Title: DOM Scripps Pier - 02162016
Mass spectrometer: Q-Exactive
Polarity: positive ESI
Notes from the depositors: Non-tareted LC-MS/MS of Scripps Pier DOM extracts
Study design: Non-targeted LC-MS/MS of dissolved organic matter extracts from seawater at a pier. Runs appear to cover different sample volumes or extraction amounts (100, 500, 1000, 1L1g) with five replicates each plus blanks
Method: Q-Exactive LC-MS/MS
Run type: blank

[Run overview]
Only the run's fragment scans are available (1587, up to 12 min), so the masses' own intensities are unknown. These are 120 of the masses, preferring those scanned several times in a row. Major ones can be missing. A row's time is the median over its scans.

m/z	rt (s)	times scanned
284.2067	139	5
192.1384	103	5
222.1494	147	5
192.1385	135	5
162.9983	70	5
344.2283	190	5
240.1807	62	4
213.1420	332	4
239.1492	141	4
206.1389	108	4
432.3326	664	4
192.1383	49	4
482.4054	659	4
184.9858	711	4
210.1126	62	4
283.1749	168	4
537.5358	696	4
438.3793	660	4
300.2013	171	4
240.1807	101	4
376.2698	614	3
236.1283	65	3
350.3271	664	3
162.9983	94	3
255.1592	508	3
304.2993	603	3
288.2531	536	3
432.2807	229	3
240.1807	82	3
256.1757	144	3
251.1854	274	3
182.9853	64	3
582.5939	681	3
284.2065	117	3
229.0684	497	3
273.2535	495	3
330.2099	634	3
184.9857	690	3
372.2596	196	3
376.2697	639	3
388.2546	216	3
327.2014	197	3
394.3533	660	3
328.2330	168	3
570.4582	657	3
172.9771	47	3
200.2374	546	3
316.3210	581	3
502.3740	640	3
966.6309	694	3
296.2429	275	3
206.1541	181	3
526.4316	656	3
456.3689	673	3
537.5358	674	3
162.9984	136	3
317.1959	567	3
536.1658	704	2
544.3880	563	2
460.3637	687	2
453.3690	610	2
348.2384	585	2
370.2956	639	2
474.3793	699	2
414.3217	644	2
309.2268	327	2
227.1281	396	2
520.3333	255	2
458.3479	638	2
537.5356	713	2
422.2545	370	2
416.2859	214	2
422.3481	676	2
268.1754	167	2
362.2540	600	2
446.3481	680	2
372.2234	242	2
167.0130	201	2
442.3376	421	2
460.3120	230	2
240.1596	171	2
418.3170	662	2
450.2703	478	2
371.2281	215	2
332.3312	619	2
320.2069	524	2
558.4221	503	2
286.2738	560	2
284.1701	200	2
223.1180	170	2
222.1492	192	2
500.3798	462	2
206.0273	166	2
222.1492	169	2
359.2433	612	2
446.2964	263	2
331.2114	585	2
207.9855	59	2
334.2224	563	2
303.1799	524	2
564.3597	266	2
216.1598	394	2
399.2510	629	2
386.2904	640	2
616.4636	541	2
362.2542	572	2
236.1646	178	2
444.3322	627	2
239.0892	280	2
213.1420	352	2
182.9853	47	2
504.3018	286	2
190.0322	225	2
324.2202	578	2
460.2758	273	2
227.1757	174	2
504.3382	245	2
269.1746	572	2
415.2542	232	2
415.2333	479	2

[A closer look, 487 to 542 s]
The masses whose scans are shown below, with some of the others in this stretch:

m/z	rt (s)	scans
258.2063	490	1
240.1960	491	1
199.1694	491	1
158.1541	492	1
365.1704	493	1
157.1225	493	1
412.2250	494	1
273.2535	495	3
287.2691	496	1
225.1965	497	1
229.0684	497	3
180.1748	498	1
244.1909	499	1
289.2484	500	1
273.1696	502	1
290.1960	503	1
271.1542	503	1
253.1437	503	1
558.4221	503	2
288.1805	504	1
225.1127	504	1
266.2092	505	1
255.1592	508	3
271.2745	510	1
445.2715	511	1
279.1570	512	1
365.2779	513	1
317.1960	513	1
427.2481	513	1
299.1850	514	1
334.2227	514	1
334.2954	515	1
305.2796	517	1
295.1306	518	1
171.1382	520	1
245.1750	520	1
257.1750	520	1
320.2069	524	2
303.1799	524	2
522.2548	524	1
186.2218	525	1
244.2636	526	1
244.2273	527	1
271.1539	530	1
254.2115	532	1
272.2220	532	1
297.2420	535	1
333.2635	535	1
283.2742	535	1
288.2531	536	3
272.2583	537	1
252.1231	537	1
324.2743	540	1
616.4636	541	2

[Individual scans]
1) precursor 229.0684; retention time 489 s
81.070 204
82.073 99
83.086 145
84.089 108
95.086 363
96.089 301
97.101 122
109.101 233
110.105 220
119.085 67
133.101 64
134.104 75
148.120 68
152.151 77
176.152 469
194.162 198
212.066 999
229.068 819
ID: Best ion formula, uncertain: C14H13OS+.

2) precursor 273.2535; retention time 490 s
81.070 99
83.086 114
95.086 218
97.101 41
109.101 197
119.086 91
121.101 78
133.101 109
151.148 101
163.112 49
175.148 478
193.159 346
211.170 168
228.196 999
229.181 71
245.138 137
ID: Mass differences fit C2H7N to 228.196. Small ions: 151.148 C11H19+, 109.101 C8H13+, 95.086 C7H11+, 83.086 C6H11+.

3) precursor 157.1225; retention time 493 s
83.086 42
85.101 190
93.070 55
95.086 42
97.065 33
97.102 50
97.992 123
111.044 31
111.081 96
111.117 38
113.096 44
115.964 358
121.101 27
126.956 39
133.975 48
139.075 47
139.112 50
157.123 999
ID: Mass differences fit H2O to 139.112, CH2O2 to 111.117, C2H6O to 111.081, C2H4O2 to 97.102. Ion formula C9H17O2+; adduct and structure open.

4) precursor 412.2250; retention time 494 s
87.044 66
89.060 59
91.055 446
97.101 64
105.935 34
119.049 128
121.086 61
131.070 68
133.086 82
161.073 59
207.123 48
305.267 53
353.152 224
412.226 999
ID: Mass differences fit C3H9N to 353.152. Small ions: 133.086 C6H13O3+, 131.070 C6H11O3+, 97.101 C7H13+, 91.055 C7H7+, 87.044 C4H7O2+. Often a marker: 133.086 (polyethylene glycol unit), 91.055 (benzyl or tropylium); isomers are possible. Candidate ion formulas, none certain: C21H35NO5P+, score 0.34.

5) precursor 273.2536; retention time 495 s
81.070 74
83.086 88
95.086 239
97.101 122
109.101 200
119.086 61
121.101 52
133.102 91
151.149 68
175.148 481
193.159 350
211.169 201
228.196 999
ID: Mass differences fit C2H7N to 228.196. Small ions: 109.101 C8H13+, 97.101 C7H13+, 95.086 C7H11+, 83.086 C6H11+, 81.070 C6H9+. Candidate ion formulas, none certain: C15H33N2O2+, score 0.09.

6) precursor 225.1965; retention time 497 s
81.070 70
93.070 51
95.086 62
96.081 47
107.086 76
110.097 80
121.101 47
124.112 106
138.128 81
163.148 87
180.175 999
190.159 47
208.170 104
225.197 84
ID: Fragments: 208.170 C13H22NO+, 180.175 C12H22N+, 163.148 C12H19+, 138.128 C9H16N+, 124.112 C8H14N+, 110.097 C7H12N+. Likely formula C13H24N2O ([M+H]+, ion C13H25N2O+).

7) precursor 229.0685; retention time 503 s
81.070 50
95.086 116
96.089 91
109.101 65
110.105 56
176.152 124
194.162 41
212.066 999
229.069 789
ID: Best ion formula, uncertain: C14H13OS+.

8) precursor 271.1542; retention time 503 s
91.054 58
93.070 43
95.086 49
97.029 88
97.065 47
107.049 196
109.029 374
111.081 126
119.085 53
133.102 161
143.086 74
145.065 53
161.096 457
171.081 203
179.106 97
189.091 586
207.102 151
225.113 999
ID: Ion formula C14H23O5+; adduct and structure open.

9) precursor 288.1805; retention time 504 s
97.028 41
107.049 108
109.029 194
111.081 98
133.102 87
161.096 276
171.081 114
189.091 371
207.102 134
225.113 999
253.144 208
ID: Ion formula C14H26NO5+; adduct and structure open.

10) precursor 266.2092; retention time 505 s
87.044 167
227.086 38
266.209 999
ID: Ion formula C14H29NNaO2+; adduct and structure open. Another ion of the same compound would help confirm this.

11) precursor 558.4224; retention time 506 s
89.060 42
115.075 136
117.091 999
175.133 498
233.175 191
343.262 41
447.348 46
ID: Tentatively PPG (9), CC(O)COC(C)COC(C)COC(C)COC(C)COC(C)COC(C)COC(C)COC(C)CO (C27H56O10, [M+NH4]+). Class: Organooxygen compounds.
Ranked candidates for C27H56O10 [M+NH4]+:
  PPG (9), CC(O)COC(C)COC(C)COC(C)COC(C)COC(C)COC(C)COC(C)COC(C)CO 66%
  something else 34%

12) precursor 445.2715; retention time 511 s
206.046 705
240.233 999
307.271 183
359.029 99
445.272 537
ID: [M+Na]+ of C20H42N2O5S; probably CCCCCCCCCCCC(=O)NCCC[N+](C)(C)CC(O)CS(=O)(=O)[O-] or a near isomer.

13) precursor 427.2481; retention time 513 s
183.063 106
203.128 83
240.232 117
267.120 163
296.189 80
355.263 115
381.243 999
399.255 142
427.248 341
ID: Mass differences fit CO to 399.255, CH2O2 to 381.243.

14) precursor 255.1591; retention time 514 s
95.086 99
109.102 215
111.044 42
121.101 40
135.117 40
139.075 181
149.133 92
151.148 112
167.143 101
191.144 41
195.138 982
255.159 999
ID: Mass differences fit C2H4O2 to 195.138, C6H10O4 to 109.102. Likely formula C14H22O4 ([M+H]+, ion C14H23O4+).

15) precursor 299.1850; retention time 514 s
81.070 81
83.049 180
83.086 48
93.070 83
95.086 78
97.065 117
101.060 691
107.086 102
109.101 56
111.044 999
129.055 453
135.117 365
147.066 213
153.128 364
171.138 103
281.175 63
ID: Ion formula C16H27O5+; adduct and structure open.

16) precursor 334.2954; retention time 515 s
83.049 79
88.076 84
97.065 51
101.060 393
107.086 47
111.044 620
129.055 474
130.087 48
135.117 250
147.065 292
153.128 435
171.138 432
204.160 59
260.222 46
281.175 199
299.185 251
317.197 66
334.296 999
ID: Fragments: 171.138 C10H19O2+, 153.128 C10H17O+, 129.055 C6H9O3+, 111.044 C6H7O2+. Best ion formula, uncertain: C18H40NO4+.

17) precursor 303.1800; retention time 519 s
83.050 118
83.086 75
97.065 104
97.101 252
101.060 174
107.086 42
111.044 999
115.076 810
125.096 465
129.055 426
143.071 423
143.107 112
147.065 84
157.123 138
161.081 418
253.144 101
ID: Assigned product ions: 125.096 C8H13O+, 115.076 C6H11O2+, 111.044 C6H7O2+. Likely formula C15H26O6 ([M+H]+, ion C15H27O6+).

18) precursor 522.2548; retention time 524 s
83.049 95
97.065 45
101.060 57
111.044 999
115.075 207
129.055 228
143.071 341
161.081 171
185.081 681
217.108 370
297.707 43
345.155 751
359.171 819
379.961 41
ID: Likely formula C23H36O12 ([M+NH4]+, ion C23H40NO12+).

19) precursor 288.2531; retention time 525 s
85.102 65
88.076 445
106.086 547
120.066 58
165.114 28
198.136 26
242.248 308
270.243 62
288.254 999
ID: Mass differences fit H2O to 270.243, CH2O2 to 242.248. Assigned product ions: 106.086 C4H12NO2+, 88.076 C4H10NO+. [M+H]+ of C16H33NO3; probably Lauryl diethanolamide, CCCCCCCCCCCC(=O)N(CCO)CCO or a near isomer. Class: Fatty Acyls.

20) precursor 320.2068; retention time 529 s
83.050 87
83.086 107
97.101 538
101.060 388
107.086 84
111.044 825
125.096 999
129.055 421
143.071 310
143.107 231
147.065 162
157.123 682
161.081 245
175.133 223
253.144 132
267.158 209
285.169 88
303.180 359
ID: Appears at about the same time as scan 17, and together they fit one molecule, C15H26O6, as [M+H]+ there and [M+NH4]+ here. So this ion is probably C15H30NO6+.

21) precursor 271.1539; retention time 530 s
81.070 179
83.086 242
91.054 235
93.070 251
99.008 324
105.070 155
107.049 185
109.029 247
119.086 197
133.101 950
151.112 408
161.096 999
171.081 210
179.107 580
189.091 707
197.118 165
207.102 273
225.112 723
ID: Assigned ions: 225.112 C12H17O4+, 189.091 C12H13O2+, 179.107 C11H15O2+, 161.096 C11H13O+, 151.112 C10H15O+, 133.101 C10H13+. Ion formula C14H23O5+; adduct and structure open. Possibly formed in the source.

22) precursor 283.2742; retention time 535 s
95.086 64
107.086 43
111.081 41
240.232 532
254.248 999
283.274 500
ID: Likely formula C17H34N2O ([M+H]+, ion C17H35N2O+).
Ranked candidates for C17H34N2O [M+H]+:
  1-(1,4-diazepan-1-yl)dodecan-1-one, CCCCCCCCCCCC(=O)N1CCCNCC1 20%
  N-methyl-N-pyrrolidin-3-yldodecanamide, CCCCCCCCCCCC(=O)N(C)C1CCNC1 4%
  something else 76%

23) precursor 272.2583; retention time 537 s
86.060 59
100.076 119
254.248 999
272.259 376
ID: Mass differences fit H2O to 254.248. Fragment formulas: 254.248 C16H32NO+, 100.076 C5H10NO+. Likely formula C16H33NO2 ([M+H]+, ion C16H34NO2+).
Ranked candidates for C16H33NO2 [M+H]+:
  CCCCCCCCCCCCN1CCOC(O)C1 (in silico) 11%
  something else 89%

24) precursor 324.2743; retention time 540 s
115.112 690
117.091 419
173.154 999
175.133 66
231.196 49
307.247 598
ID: Likely formula C16H34O5 ([M+NH4]+, ion C16H38NO5+). Class: Organooxygen compounds.
Ranked candidates for C16H34O5 [M+NH4]+:
  CCCCOCC(C)OCC(C)OCC(C)OCC(C)O 45%
  3-[3-[3-(3-butoxypropoxy)propoxy]propoxy]propan-1-ol, CCCCOCCCOCCCOCCCOCCCO 16%
  2-[2-[2-(2-butoxypropoxy)propoxy]propoxy]propan-1-ol, CCCCOC(C)COC(C)COC(C)COC(C)CO 4%
  something else 35%

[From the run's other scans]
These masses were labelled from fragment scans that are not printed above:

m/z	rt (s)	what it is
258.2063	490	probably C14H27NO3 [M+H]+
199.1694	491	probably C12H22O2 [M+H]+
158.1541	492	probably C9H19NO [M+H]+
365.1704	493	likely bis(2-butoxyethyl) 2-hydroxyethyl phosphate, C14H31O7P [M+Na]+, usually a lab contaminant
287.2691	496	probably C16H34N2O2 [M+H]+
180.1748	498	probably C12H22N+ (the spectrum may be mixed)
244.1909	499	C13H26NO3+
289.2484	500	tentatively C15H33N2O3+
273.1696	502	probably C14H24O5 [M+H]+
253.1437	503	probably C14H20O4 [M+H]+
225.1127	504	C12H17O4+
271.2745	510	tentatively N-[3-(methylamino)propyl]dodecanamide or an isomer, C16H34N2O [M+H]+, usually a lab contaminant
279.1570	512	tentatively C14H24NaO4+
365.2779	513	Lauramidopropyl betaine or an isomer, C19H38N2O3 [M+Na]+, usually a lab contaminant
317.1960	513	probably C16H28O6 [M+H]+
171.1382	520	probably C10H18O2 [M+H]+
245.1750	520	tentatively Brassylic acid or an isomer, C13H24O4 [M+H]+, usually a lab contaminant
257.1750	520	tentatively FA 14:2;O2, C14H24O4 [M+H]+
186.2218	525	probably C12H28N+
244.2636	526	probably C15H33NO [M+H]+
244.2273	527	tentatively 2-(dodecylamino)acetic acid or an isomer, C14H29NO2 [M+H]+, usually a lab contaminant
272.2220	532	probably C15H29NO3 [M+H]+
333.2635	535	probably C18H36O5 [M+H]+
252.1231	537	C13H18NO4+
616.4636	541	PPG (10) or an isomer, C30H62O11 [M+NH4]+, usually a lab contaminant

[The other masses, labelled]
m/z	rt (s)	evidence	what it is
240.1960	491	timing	probably [M+H-H2O]+ of the molecule that gives 258.2063 (C14H27NO3)
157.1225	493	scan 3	probably C9H17O2+
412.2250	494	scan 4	unassigned
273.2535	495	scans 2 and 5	unassigned
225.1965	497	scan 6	probably C13H24N2O [M+H]+
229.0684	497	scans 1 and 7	tentatively C14H13OS+
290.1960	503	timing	probably [M+NH4]+ of the molecule that gives 273.1696 (C14H24O5)
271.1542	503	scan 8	C14H23O5+
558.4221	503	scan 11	tentatively PPG (9), C27H56O10 [M+NH4]+, usually a lab contaminant
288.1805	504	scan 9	C14H26NO5+
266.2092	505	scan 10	probably C14H29NNaO2+
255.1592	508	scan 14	probably C14H22O4 [M+H]+
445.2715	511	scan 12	likely CCCCCCCCCCCC(=O)NCCC[N+](C)(C)CC(O)CS(=O)(=O)[O-] or an isomer, C20H42N2O5S [M+Na]+, usually a lab contaminant
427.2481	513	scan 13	unassigned
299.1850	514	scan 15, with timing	probably [M+H-H2O]+ of the molecule that gives 317.1960 (C16H28O6)
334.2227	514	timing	probably [M+NH4]+ of the molecule that gives 317.1960 (C16H28O6)
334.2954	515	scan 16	tentatively C18H40NO4+
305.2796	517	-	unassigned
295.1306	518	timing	probably [M+K]+ of the molecule that gives 257.1750 (tentatively FA 14:2;O2)
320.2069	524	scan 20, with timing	probably [M+NH4]+ of the molecule that gives 303.1799 (C15H26O6)
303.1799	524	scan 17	probably C15H26O6 [M+H]+
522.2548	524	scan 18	probably C23H36O12 [M+NH4]+
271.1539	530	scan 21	C14H23O5+
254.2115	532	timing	probably [M+H-H2O]+ of the molecule that gives 272.2220 (C15H29NO3)
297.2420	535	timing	probably [M+H-2H2O]+ of the molecule that gives 333.2635 (C18H36O5)
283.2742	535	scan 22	probably C17H34N2O [M+H]+
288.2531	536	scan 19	likely Lauryl diethanolamide or an isomer, C16H33NO3 [M+H]+, usually a lab contaminant
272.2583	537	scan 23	probably C16H33NO2 [M+H]+
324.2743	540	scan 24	probably C16H34O5 [M+NH4]+

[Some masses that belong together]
- At 490 s, 2 masses probably come from one molecule, C14H27NO3: 258.2063 [M+H]+ and 240.1960 [M+H-H2O]+.
- At 502 s, 2 masses probably come from one molecule, C14H24O5: 273.1696 [M+H]+ and 290.1960 [M+NH4]+.
- At 513 s, 3 masses probably come from one molecule, C16H28O6: 317.1960 [M+H]+, 334.2227 [M+NH4]+ and 299.1850 [M+H-H2O]+.
- At 520 s, 2 masses probably come from one molecule, tentatively FA 14:2;O2 (C14H24O4): 257.1750 [M+H]+ and 295.1306 [M+K]+.
- At 524 s, 2 masses probably come from one molecule, C15H26O6: 303.1799 [M+H]+ and 320.2069 [M+NH4]+.
- At 532 s, 2 masses probably come from one molecule, C15H29NO3: 272.2220 [M+H]+ and 254.2115 [M+H-H2O]+.
- At 535 s, 2 masses probably come from one molecule, C18H36O5: 333.2635 [M+H]+ and 297.2420 [M+H-2H2O]+.